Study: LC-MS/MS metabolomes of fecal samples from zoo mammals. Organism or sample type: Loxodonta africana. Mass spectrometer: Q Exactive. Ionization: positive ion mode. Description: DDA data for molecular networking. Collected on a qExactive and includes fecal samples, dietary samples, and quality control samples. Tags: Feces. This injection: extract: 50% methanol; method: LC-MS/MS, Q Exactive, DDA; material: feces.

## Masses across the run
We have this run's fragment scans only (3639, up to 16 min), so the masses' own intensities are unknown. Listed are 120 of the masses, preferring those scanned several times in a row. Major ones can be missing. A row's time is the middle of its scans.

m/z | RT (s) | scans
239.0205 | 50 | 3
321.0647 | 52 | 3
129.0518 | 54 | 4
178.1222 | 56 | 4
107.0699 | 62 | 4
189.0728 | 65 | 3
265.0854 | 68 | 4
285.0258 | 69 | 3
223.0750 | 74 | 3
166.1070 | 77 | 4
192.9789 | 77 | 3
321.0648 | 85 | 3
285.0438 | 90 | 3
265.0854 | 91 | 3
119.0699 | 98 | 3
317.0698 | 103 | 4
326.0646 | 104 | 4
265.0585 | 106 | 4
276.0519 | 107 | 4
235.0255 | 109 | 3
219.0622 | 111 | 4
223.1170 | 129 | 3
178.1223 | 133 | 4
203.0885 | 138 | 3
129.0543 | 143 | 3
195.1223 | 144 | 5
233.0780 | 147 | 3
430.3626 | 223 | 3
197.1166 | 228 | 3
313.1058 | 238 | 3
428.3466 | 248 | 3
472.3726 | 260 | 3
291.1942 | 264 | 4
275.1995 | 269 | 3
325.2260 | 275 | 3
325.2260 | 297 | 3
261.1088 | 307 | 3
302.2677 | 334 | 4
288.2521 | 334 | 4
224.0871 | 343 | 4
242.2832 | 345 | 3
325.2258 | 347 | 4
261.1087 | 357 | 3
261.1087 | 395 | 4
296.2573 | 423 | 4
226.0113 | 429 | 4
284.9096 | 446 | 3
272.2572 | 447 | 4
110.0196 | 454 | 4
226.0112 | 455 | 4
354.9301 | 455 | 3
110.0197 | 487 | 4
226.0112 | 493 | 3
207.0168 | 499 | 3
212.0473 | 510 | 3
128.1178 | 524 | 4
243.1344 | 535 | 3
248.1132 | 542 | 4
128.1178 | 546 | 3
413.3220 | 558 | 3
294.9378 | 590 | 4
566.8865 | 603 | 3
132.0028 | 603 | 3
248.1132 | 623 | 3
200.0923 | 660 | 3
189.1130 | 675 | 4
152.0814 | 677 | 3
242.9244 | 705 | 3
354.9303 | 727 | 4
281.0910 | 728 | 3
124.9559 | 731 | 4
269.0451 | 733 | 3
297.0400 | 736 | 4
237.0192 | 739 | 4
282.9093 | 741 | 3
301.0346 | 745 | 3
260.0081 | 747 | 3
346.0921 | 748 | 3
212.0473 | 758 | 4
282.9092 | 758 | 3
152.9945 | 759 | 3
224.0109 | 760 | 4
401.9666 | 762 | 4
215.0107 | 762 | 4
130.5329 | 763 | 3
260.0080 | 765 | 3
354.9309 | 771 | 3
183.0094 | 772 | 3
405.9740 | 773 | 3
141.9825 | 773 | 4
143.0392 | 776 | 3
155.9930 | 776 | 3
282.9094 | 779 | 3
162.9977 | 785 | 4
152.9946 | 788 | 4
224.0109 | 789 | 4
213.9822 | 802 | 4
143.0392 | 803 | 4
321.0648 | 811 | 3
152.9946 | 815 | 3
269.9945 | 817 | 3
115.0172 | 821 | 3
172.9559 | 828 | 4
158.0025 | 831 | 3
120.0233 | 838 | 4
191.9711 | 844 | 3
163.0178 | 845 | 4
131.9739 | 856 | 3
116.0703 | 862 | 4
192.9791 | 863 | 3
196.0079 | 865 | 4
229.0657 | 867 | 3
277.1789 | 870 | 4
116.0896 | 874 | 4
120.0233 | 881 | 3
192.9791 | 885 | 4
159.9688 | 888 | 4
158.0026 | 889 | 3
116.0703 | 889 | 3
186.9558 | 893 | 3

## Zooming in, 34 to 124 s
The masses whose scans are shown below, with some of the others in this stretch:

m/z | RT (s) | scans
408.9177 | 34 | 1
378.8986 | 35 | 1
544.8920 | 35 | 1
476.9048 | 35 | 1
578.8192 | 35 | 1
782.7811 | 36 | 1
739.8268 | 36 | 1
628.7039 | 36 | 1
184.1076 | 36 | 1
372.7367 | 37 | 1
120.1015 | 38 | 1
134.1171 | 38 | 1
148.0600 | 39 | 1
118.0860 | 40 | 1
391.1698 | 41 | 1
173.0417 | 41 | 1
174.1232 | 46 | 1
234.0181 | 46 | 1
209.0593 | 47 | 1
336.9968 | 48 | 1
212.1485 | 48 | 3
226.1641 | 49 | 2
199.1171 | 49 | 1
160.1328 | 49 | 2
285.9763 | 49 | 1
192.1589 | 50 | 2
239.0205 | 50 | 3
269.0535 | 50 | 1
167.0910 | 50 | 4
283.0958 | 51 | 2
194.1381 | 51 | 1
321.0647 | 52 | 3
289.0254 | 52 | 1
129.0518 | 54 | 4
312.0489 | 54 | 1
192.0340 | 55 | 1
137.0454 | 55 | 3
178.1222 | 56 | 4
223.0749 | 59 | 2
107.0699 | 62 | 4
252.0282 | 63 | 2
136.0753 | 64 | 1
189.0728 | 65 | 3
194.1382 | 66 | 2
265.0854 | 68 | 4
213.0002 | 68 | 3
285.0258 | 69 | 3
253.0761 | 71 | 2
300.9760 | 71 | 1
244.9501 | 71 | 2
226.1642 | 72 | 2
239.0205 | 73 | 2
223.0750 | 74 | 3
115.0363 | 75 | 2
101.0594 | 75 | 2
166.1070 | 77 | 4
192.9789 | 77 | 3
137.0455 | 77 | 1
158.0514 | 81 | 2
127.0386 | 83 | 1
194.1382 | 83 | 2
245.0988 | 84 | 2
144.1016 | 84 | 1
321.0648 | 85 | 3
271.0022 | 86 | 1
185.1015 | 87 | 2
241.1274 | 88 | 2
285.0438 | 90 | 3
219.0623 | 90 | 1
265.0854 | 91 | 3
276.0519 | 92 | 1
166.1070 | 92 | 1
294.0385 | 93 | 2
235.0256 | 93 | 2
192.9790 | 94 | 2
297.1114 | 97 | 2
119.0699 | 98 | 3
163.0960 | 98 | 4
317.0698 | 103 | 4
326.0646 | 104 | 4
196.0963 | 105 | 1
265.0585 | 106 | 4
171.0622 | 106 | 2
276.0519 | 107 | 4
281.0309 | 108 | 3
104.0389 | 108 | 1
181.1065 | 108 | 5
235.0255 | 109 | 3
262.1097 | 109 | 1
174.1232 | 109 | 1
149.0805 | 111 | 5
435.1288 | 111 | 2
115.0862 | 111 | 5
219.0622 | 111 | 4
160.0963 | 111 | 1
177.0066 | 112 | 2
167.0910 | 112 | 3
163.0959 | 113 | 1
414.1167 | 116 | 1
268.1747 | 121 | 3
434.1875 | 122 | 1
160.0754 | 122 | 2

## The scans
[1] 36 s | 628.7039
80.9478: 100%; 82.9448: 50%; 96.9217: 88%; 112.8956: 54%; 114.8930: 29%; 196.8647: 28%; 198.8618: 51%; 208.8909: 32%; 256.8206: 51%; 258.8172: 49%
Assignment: Reads as inorganic or metal-containing ion. (p = 0.65)

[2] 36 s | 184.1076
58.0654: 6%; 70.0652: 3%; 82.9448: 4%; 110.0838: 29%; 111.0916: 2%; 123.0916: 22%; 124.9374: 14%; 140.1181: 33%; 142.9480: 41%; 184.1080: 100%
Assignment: Ion C8H14N3O2+, likely [M+H]+ of C8H13N3O2; structure open. (p = 0.70). Likely class: Carboxylic acids and derivatives.
Annotated peaks:
  58.0654 C3H8N+
  70.0652 C4H8N+
  111.0916 C6H11N2+
  123.0916 C7H11N2+
  140.1181 C7H14N3+
  184.1080 C8H14N3O2+ precursor
Possible structures (probability):
  2-amino-3-(2,3-dimethylimidazol-4-yl)propanoic acid, Cc1ncc(CC(N)C(=O)O)n1C as [M+H]+, p=0.14
  2-amino-3-(1,3-dimethylimidazol-1-ium-4-yl)propanoic acid, Cn1c[n+](C)cc1CC(N)C(=O)O as [M]+, p=0.09
  2-amino-3-(3,5-dimethylimidazol-4-yl)propanoic acid, Cc1ncn(C)c1CC(N)C(=O)O as [M+H]+, p=0.04
  2-amino-3-(3-ethylimidazol-4-yl)propanoic acid, CCn1cncc1CC(N)C(=O)O as [M+H]+, p=0.03
  something else, p=0.70

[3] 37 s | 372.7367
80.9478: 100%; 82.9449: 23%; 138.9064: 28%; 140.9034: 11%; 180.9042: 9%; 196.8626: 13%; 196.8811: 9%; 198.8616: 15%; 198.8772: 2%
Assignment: Reads as inorganic or metal-containing ion. (p = 0.80)

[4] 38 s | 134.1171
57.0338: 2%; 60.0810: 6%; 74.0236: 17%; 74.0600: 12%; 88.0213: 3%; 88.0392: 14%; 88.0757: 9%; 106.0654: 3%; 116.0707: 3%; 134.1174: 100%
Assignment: Ion C6H16NO2+, likely [M+H]+ of C6H15NO2; structure open.

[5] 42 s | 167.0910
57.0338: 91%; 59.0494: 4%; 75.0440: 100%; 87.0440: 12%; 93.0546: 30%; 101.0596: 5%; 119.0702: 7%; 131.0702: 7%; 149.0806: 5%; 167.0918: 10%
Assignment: Likely Diglycerol, OCC(O)COCC(O)CO (C6H14O5, [M+H]+). (p = 0.74). Likely class: Glycerolipids.
Annotated peaks:
  57.0338 C3H5O+
  75.0440 C3H7O2+
  87.0440 C4H7O2+
  93.0546 C3H9O3+
  101.0596 C5H9O2+
  119.0702 C5H11O3+
  131.0702 C6H11O3+
  149.0806 C6H13O4+
  167.0918 C6H15O5+ precursor
Possible structures for C6H14O5 [M+H]+ (probability):
  Diglycerol, OCC(O)COCC(O)CO, p=0.74
  something else, p=0.26

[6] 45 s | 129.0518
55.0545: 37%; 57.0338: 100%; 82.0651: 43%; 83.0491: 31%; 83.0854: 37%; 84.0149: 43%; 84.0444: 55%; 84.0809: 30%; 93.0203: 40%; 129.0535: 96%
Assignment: Low-mass fragments fit 84.0444 C4H6NO+, 57.0338 C3H5O+. Possible markers: 84.0444 (glutamate or glutamine fragment). No confident formula. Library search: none.

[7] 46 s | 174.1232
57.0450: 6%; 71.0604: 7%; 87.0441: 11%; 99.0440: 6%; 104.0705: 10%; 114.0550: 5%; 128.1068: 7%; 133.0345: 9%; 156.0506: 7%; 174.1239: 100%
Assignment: Ion C7H16N3O2+, likely [M+H]+ of C7H15N3O2; structure open. (p = 0.88). Likely class: Carboxylic acids and derivatives.
Annotated peaks:
  57.0450 C2H5N2+
  71.0604 C3H7N2+
  87.0441 C4H7O2+
  99.0440 C5H7O2+
  104.0705 C4H10NO2+
  114.0550 C5H8NO2+
  174.1239 C7H16N3O2+ precursor
Possible structures for C7H15N3O2 [M+H]+ (probability):
  CN=C(NC)NCCCC(=O)O (in silico), p=0.22
  something else, p=0.78

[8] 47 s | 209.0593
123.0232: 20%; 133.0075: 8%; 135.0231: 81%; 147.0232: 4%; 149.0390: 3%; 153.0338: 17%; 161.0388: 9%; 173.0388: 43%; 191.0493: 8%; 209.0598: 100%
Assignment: Probably not a sample metabolite as such: calcium adduct ion, CaC8H13N2O2+. This scan alone may not settle the call. (p = 0.69)

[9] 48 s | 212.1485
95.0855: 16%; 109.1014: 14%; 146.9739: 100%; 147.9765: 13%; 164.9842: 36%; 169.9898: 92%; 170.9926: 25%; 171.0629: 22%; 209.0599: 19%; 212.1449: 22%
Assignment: Tentative composition C8H22NO5+. Another ion of the same compound would help confirm this. Some main peaks are unassigned, so the spectrum may be mixed.

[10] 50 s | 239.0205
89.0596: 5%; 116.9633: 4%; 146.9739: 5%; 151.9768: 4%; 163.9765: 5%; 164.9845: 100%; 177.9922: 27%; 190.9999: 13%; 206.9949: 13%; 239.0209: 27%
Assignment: Probably not a sample metabolite as such: iron adduct ion, FeC6H15O6+. (p = 0.93)

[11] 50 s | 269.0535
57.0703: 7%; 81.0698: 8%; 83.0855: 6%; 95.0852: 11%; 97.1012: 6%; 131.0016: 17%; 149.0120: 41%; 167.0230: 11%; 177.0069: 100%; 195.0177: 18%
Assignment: Reads as metal adduct ion. (p = 0.77)

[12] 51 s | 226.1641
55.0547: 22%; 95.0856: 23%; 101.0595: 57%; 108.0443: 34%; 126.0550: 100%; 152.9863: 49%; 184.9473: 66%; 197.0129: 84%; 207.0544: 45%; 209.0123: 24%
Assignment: Low-mass fragments fit 95.0856 C7H11+. No confident formula. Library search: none.

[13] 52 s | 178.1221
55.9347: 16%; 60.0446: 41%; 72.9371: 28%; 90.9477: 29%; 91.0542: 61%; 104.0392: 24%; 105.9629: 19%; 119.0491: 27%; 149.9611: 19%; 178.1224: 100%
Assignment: Tentative composition C11H16NO+.

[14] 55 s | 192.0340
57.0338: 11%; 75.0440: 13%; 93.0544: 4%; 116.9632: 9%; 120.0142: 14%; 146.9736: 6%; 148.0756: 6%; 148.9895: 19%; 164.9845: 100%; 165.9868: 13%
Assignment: Low-mass fragments fit 75.0440 C3H7O2+, 57.0338 C3H5O+. No confident formula. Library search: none.

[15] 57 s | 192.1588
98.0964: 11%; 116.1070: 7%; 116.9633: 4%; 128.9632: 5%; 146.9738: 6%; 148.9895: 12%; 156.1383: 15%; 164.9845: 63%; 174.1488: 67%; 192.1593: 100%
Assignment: Tentatively Triisopropanolamine, CC(O)CN(CC(C)O)CC(C)O (C9H21NO3, [M+H]+). (p = 0.55). Likely class: Organonitrogen compounds.
Annotated peaks:
  98.0964 C6H12N+
  116.1070 C6H14NO+
  156.1383 C9H18NO+
  174.1488 C9H20NO2+
  192.1593 C9H22NO3+ precursor
Possible structures for C9H21NO3 [M+H]+ (probability):
  Triisopropanolamine, CC(O)CN(CC(C)O)CC(C)O, p=0.55
  something else, p=0.45

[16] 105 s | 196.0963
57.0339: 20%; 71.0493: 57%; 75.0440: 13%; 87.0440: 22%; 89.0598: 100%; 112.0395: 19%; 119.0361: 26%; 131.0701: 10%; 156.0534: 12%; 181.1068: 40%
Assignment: Tentative composition C10H14NO3+. (p = 0.67).
Annotated peaks:
  57.0339 C3H5O+
  71.0493 C4H7O+
  75.0440 C3H7O2+
  87.0440 C4H7O2+
  89.0598 C4H9O2+
  112.0395 C5H6NO2+
  119.0361 C7H5NO+•
  131.0701 C6H11O3+

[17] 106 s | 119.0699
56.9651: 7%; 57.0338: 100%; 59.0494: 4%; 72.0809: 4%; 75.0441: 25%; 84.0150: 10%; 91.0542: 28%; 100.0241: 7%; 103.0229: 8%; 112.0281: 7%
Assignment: Ion C5H11O3+, likely [M+H]+ of C5H10O3; structure open. (p = 0.86).
Annotated peaks:
  57.0338 C3H5O+
  59.0494 C3H7O+
  75.0441 C3H7O2+

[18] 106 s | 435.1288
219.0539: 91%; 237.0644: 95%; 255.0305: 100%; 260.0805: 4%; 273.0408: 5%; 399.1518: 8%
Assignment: Candidate ion formulas, none certain: C16H30NaO8P2+ 0.17. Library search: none.

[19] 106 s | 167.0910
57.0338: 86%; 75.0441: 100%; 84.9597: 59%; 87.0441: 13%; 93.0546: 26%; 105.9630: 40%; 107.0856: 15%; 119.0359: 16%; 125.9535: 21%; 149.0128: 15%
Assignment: Ion C6H15O5+, likely [M+H]+ of C6H14O5; structure open. (p = 0.96).
Annotated peaks:
  57.0338 C3H5O+
  75.0441 C3H7O2+
  87.0441 C4H7O2+
  93.0546 C3H9O3+
Possible structures for C6H14O5 [M+H]+ (probability):
  Diglycerol, OCC(O)COCC(O)CO, p=0.48
  something else, p=0.52

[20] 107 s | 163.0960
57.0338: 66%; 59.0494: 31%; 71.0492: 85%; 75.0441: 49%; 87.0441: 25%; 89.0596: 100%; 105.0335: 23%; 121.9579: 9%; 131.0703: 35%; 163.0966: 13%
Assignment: Level 3: related to the [M+H]+ ion of Ethylene glycol diglycidyl ether, C(COCC1CO1)OCC1CO1, with -C (-12.0000 Da). Ion C7H15O4+, neutral C7H14O4. The link is tentative.
Annotated peaks:
  57.0338 C3H5O+
  59.0494 C3H7O+
  71.0492 C4H7O+
  75.0441 C3H7O2+
  87.0441 C4H7O2+
  89.0596 C4H9O2+
  131.0703 C6H11O3+
  163.0966 C7H15O4+ precursor

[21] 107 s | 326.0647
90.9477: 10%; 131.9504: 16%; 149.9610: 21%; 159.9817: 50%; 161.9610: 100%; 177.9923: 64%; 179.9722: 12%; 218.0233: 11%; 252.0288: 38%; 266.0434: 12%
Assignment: Probably not a sample metabolite as such: iron adduct ion, FeC10H22O8+. (p = 0.85)

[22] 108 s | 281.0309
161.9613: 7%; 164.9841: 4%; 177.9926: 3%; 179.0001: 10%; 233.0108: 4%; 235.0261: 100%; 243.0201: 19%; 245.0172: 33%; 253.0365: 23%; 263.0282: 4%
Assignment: Neutral losses: CO to 253.0365, CH2O2 to 235.0261. No confident formula. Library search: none.

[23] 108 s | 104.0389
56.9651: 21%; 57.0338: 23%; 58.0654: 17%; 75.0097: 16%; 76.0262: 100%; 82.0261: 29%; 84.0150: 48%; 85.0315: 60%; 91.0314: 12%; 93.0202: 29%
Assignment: Low-mass fragments fit 58.0654 C3H8N+. No confident formula. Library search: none.

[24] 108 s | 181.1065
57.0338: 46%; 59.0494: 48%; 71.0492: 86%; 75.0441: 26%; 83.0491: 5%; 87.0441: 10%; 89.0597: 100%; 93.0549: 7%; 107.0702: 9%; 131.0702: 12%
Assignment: The ion is C7H17O5+. (p = 1.00). Likely class: Glycerolipids.
Annotated peaks:
  57.0338 C3H5O+
  59.0494 C3H7O+
  71.0492 C4H7O+
  75.0441 C3H7O2+
  83.0491 C5H7O+
  87.0441 C4H7O2+
  89.0597 C4H9O2+
  93.0549 C3H9O3+
  107.0702 C4H11O3+
  131.0702 C6H11O3+

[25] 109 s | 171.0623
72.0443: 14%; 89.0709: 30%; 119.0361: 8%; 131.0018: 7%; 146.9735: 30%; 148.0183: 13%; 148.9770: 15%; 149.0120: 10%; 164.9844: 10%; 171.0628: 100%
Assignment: The ion is C6H12NaO4+. Another ion of the same compound would help confirm this.

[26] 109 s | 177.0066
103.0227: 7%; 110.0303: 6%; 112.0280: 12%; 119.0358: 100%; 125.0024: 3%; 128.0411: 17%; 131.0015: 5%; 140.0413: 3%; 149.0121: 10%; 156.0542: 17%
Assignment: Reads as metal adduct ion. This scan alone may not settle the call. (p = 0.82)

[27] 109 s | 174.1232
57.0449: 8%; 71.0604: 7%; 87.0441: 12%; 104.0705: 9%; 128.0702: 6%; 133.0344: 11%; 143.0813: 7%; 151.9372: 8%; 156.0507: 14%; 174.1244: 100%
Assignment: Ion C7H16N3O2+, likely [M+H]+ of C7H15N3O2; structure open.

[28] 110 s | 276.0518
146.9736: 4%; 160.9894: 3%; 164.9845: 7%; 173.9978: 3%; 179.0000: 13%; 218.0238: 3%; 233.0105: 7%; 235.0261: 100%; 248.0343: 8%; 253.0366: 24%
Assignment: Reads as metal adduct ion. (p = 0.54)

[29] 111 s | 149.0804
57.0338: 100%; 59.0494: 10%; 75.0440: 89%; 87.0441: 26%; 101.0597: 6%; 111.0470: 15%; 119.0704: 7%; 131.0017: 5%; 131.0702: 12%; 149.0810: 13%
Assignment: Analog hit: Ethylene glycol diglycidyl ether | C(COCC1CO1)OCC1CO1 | [M+H]+ | delta -26.0157 | -C2H2. So [M+H]+ of C6H12O4. The link is tentative.
Annotated peaks:
  57.0338 C3H5O+
  59.0494 C3H7O+
  75.0440 C3H7O2+
  87.0441 C4H7O2+
  101.0597 C5H9O2+
  119.0704 C5H11O3+
  131.0702 C6H11O3+
  149.0810 C6H13O4+ precursor

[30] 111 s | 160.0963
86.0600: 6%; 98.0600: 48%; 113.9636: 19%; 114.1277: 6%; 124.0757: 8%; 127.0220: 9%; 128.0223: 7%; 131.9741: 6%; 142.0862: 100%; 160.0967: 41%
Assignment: Tentative composition C7H14NO3+. Another ion of the same compound would help confirm this. (p = 0.84).
Annotated peaks:
  86.0600 C4H8NO+
  98.0600 C5H8NO+
  124.0757 C7H10NO+
  142.0862 C7H12NO2+
  160.0967 C7H14NO3+ precursor

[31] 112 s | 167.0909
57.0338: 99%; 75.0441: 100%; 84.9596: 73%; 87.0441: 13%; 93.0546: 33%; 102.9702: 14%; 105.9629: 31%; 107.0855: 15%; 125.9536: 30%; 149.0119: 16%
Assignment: Ion C6H15O5+, likely [M+H]+ of C6H14O5; structure open. (p = 0.96).
Annotated peaks:
  57.0338 C3H5O+
  75.0441 C3H7O2+
  87.0441 C4H7O2+
  93.0546 C3H9O3+
Possible structures for C6H14O5 [M+H]+ (probability):
  Diglycerol, OCC(O)COCC(O)CO, p=0.48
  something else, p=0.52

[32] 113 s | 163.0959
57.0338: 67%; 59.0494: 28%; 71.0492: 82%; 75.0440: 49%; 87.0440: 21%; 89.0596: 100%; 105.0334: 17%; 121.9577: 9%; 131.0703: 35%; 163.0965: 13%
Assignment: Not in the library, but it fragments like Ethylene glycol diglycidyl ether (C(COCC1CO1)OCC1CO1) offset by -12.0000 = -C. Likely C7H14O4, observed as [M+H]+. Treat the relationship as a lead only.
Annotated peaks:
  57.0338 C3H5O+
  59.0494 C3H7O+
  71.0492 C4H7O+
  75.0440 C3H7O2+
  87.0440 C4H7O2+
  89.0596 C4H9O2+
  131.0703 C6H11O3+
  163.0965 C7H15O4+ precursor

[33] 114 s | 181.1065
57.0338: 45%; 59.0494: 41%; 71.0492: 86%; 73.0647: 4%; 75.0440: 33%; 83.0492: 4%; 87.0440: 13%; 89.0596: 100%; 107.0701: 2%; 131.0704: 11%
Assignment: Ion C7H17O5+, likely [M+H]+ of C7H16O5; structure open. (p = 0.99). Likely class: Glycerolipids.
Annotated peaks:
  57.0338 C3H5O+
  59.0494 C3H7O+
  71.0492 C4H7O+
  75.0440 C3H7O2+
  83.0492 C5H7O+
  87.0440 C4H7O2+
  89.0596 C4H9O2+
  131.0704 C6H11O3+
Possible structures for C7H16O5 [M+H]+ (probability):
  3-(2-hydroxy-3-methoxypropoxy)propane-1,2-diol, COCC(O)COCC(O)CO, p=0.16
  3-[(2S)-3-hydroxy-2-methoxypropoxy]propane-1,2-diol, COC(CO)COCC(O)CO, p=0.12
  COCC(CO)OC(CO)CO (in silico), p=0.05
  2-(2-hydroxy-3-methoxypropoxy)propane-1,3-diol, COCC(O)COC(CO)CO, p=0.04
  something else, p=0.63

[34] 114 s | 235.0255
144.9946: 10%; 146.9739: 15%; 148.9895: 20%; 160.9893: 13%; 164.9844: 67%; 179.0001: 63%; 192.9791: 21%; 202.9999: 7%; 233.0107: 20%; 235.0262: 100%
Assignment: Probably not a sample metabolite as such: iron adduct ion, FeC7H15O5+. (p = 0.94)

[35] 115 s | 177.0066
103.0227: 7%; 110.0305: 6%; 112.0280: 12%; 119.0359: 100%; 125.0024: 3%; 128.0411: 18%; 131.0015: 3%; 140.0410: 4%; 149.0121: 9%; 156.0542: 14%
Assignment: Reads as metal adduct ion. This scan alone may not settle the call. (p = 0.82)

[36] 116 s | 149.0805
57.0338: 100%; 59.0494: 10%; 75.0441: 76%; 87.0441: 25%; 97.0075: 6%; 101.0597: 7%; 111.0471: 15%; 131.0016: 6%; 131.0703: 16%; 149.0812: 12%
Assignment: The ion is C6H13O4+. (p = 1.00).
Annotated peaks:
  57.0338 C3H5O+
  59.0494 C3H7O+
  75.0441 C3H7O2+
  87.0441 C4H7O2+
  101.0597 C5H9O2+
  131.0703 C6H11O3+
  149.0812 C6H13O4+ precursor

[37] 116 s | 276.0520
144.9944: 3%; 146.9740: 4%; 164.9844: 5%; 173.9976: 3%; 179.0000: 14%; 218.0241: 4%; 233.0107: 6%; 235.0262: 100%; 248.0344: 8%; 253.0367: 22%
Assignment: Reads as metal adduct ion. (p = 0.54)

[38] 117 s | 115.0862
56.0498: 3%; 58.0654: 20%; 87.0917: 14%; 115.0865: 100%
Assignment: Tentatively 1,3-Dimethyl-2-imidazolidinone, CN1CCN(C)C1=O (C5H10N2O, [M+H]+). (p = 0.68).
Annotated peaks:
  56.0498 C3H6N+
  58.0654 C3H8N+
  87.0917 C4H11N2+
  115.0865 C5H11N2O+ precursor
Possible structures for C5H10N2O [M+H]+ (probability):
  1,3-Dimethyl-2-imidazolidinone, CN1CCN(C)C1=O, p=0.68
  1-methylpiperazin-2-one, CN1CCNCC1=O, p=0.07
  something else, p=0.25

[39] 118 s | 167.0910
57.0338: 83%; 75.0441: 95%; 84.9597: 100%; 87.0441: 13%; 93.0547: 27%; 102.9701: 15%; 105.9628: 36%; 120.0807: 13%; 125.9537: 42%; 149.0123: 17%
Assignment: Low-mass fragments fit 93.0547 C3H9O3+, 75.0441 C3H7O2+. No confident formula. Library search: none.

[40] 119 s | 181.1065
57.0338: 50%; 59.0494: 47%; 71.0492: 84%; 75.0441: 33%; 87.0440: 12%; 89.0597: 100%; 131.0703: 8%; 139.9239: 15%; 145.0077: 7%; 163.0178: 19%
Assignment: Ion C7H17O5+, likely [M+H]+ of C7H16O5; structure open. (p = 1.00). Likely class: Glycerolipids.
Annotated peaks:
  57.0338 C3H5O+
  59.0494 C3H7O+
  71.0492 C4H7O+
  75.0441 C3H7O2+
  87.0440 C4H7O2+
  89.0597 C4H9O2+
  131.0703 C6H11O3+
Possible structures for C7H16O5 [M+H]+ (probability):
  3-(2-hydroxy-3-methoxypropoxy)propane-1,2-diol, COCC(O)COCC(O)CO, p=0.16
  3-[(2S)-3-hydroxy-2-methoxypropoxy]propane-1,2-diol, COC(CO)COCC(O)CO, p=0.12
  COCC(CO)OC(CO)CO (in silico), p=0.05
  2-(2-hydroxy-3-methoxypropoxy)propane-1,3-diol, COCC(O)COC(CO)CO, p=0.04
  something else, p=0.63

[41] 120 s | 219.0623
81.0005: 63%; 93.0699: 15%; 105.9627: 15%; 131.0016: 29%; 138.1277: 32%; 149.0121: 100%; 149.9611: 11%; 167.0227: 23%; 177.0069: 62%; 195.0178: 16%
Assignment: Tentative composition C7H16KO5+. Another ion of the same compound would help confirm this. Some main peaks are unassigned, so the spectrum may be mixed.

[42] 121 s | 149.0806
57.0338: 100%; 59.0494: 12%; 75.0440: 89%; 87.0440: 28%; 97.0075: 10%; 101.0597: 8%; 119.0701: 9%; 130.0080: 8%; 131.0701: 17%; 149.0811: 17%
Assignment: The ion is C6H13O4+. (p = 1.00).
Annotated peaks:
  57.0338 C3H5O+
  59.0494 C3H7O+
  75.0440 C3H7O2+
  87.0440 C4H7O2+
  101.0597 C5H9O2+
  119.0701 C5H11O3+
  131.0701 C6H11O3+
  149.0811 C6H13O4+ precursor

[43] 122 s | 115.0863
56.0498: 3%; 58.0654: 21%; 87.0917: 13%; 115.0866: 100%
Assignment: Tentatively 1,3-Dimethyl-2-imidazolidinone, CN1CCN(C)C1=O (C5H10N2O, [M+H]+). (p = 0.68).
Annotated peaks:
  56.0498 C3H6N+
  58.0654 C3H8N+
  87.0917 C4H11N2+
  115.0866 C5H11N2O+ precursor
Possible structures for C5H10N2O [M+H]+ (probability):
  1,3-Dimethyl-2-imidazolidinone, CN1CCN(C)C1=O, p=0.68
  1-methylpiperazin-2-one, CN1CCNCC1=O, p=0.07
  something else, p=0.25

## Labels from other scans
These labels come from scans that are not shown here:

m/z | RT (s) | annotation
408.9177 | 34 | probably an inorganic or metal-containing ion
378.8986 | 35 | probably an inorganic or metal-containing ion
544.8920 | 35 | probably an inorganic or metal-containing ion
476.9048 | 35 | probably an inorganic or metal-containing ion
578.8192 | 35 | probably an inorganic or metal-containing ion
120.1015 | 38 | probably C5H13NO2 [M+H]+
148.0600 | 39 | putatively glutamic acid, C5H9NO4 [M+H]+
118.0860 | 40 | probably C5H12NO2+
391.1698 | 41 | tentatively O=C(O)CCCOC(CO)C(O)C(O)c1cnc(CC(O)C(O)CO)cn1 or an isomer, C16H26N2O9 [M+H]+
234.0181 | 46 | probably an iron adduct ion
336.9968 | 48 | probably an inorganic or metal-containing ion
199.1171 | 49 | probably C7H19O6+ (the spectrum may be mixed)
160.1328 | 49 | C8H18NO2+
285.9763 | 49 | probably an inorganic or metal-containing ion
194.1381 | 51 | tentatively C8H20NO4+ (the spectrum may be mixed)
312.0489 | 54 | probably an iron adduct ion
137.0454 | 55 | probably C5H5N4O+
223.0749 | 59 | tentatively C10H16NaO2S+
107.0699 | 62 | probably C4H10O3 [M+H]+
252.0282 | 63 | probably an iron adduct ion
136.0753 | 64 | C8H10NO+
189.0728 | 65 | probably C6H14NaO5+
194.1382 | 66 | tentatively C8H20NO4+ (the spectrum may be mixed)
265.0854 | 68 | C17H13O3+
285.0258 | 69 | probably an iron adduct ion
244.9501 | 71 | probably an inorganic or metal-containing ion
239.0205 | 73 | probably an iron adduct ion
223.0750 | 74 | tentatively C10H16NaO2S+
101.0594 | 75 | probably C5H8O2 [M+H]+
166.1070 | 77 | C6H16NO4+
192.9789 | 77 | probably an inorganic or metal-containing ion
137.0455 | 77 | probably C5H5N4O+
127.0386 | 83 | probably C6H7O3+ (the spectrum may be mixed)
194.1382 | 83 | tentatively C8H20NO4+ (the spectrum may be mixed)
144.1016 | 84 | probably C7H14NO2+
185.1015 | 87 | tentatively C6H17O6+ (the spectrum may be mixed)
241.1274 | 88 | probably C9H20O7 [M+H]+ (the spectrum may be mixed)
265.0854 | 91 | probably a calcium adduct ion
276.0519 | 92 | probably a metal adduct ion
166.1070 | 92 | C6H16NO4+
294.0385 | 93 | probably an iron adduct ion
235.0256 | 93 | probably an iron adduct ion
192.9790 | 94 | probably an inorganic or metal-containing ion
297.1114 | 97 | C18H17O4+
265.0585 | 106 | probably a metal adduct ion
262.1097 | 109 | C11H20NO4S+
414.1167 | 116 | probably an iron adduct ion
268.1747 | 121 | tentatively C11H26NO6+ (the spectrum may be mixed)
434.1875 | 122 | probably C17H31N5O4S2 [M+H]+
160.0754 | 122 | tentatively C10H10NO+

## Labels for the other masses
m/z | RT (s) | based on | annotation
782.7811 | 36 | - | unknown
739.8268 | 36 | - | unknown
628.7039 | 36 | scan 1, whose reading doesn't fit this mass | unknown
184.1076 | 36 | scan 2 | probably C8H13N3O2 [M+H]+
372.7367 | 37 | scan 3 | probably an inorganic or metal-containing ion
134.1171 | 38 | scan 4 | probably C6H15NO2 [M+H]+
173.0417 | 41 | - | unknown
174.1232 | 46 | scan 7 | probably C7H15N3O2 [M+H]+
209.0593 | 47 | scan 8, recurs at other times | probably a calcium adduct ion (perhaps background, or a peak's tail)
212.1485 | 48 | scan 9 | tentatively C8H22NO5+ (the spectrum may be mixed)
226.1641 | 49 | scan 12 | unknown
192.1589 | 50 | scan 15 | tentatively Triisopropanolamine, C9H21NO3 [M+H]+, usually a lab contaminant
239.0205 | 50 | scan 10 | probably an iron adduct ion
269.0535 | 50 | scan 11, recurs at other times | probably a metal adduct ion (perhaps background, or a peak's tail)
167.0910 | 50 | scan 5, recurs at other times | likely Diglycerol, C6H14O5 [M+H]+ (perhaps background, or a peak's tail)
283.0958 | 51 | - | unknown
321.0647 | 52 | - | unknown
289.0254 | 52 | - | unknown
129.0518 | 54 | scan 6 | unknown
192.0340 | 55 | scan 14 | unknown
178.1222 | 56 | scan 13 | tentatively C11H16NO+
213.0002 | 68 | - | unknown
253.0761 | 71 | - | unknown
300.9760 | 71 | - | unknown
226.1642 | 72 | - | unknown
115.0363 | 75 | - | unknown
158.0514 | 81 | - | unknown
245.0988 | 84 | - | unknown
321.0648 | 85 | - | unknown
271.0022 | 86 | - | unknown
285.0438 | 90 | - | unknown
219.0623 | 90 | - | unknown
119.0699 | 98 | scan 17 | probably C5H10O3 [M+H]+
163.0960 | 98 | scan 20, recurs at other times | probably C7H14O4 [M+H]+ (perhaps background, or a peak's tail)
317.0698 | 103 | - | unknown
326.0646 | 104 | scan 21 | probably an iron adduct ion
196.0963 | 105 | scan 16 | tentatively C10H14NO3+
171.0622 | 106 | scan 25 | probably C6H12NaO4+
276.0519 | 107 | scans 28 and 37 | probably a metal adduct ion
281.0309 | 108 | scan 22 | unknown
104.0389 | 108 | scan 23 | unknown
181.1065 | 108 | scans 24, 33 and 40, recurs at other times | probably C7H16O5 [M+H]+ (perhaps background, or a peak's tail)
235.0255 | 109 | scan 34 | probably an iron adduct ion
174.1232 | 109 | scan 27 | probably C7H15N3O2 [M+H]+
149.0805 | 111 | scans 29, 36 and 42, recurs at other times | probably C6H12O4 [M+H]+ (perhaps background, or a peak's tail)
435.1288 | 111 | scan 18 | unknown
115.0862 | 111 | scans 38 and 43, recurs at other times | tentatively 1,3-Dimethyl-2-imidazolidinone, C5H10N2O [M+H]+ (perhaps background, or a peak's tail)
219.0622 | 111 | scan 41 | tentatively C7H16KO5+ (the spectrum may be mixed)
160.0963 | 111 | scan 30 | tentatively C7H14NO3+
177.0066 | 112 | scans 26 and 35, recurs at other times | probably a metal adduct ion (perhaps background, or a peak's tail)
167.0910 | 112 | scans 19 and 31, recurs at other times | probably C6H14O5 [M+H]+ (perhaps background, or a peak's tail)
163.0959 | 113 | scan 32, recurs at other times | probably C7H14O4 [M+H]+ (perhaps background, or a peak's tail)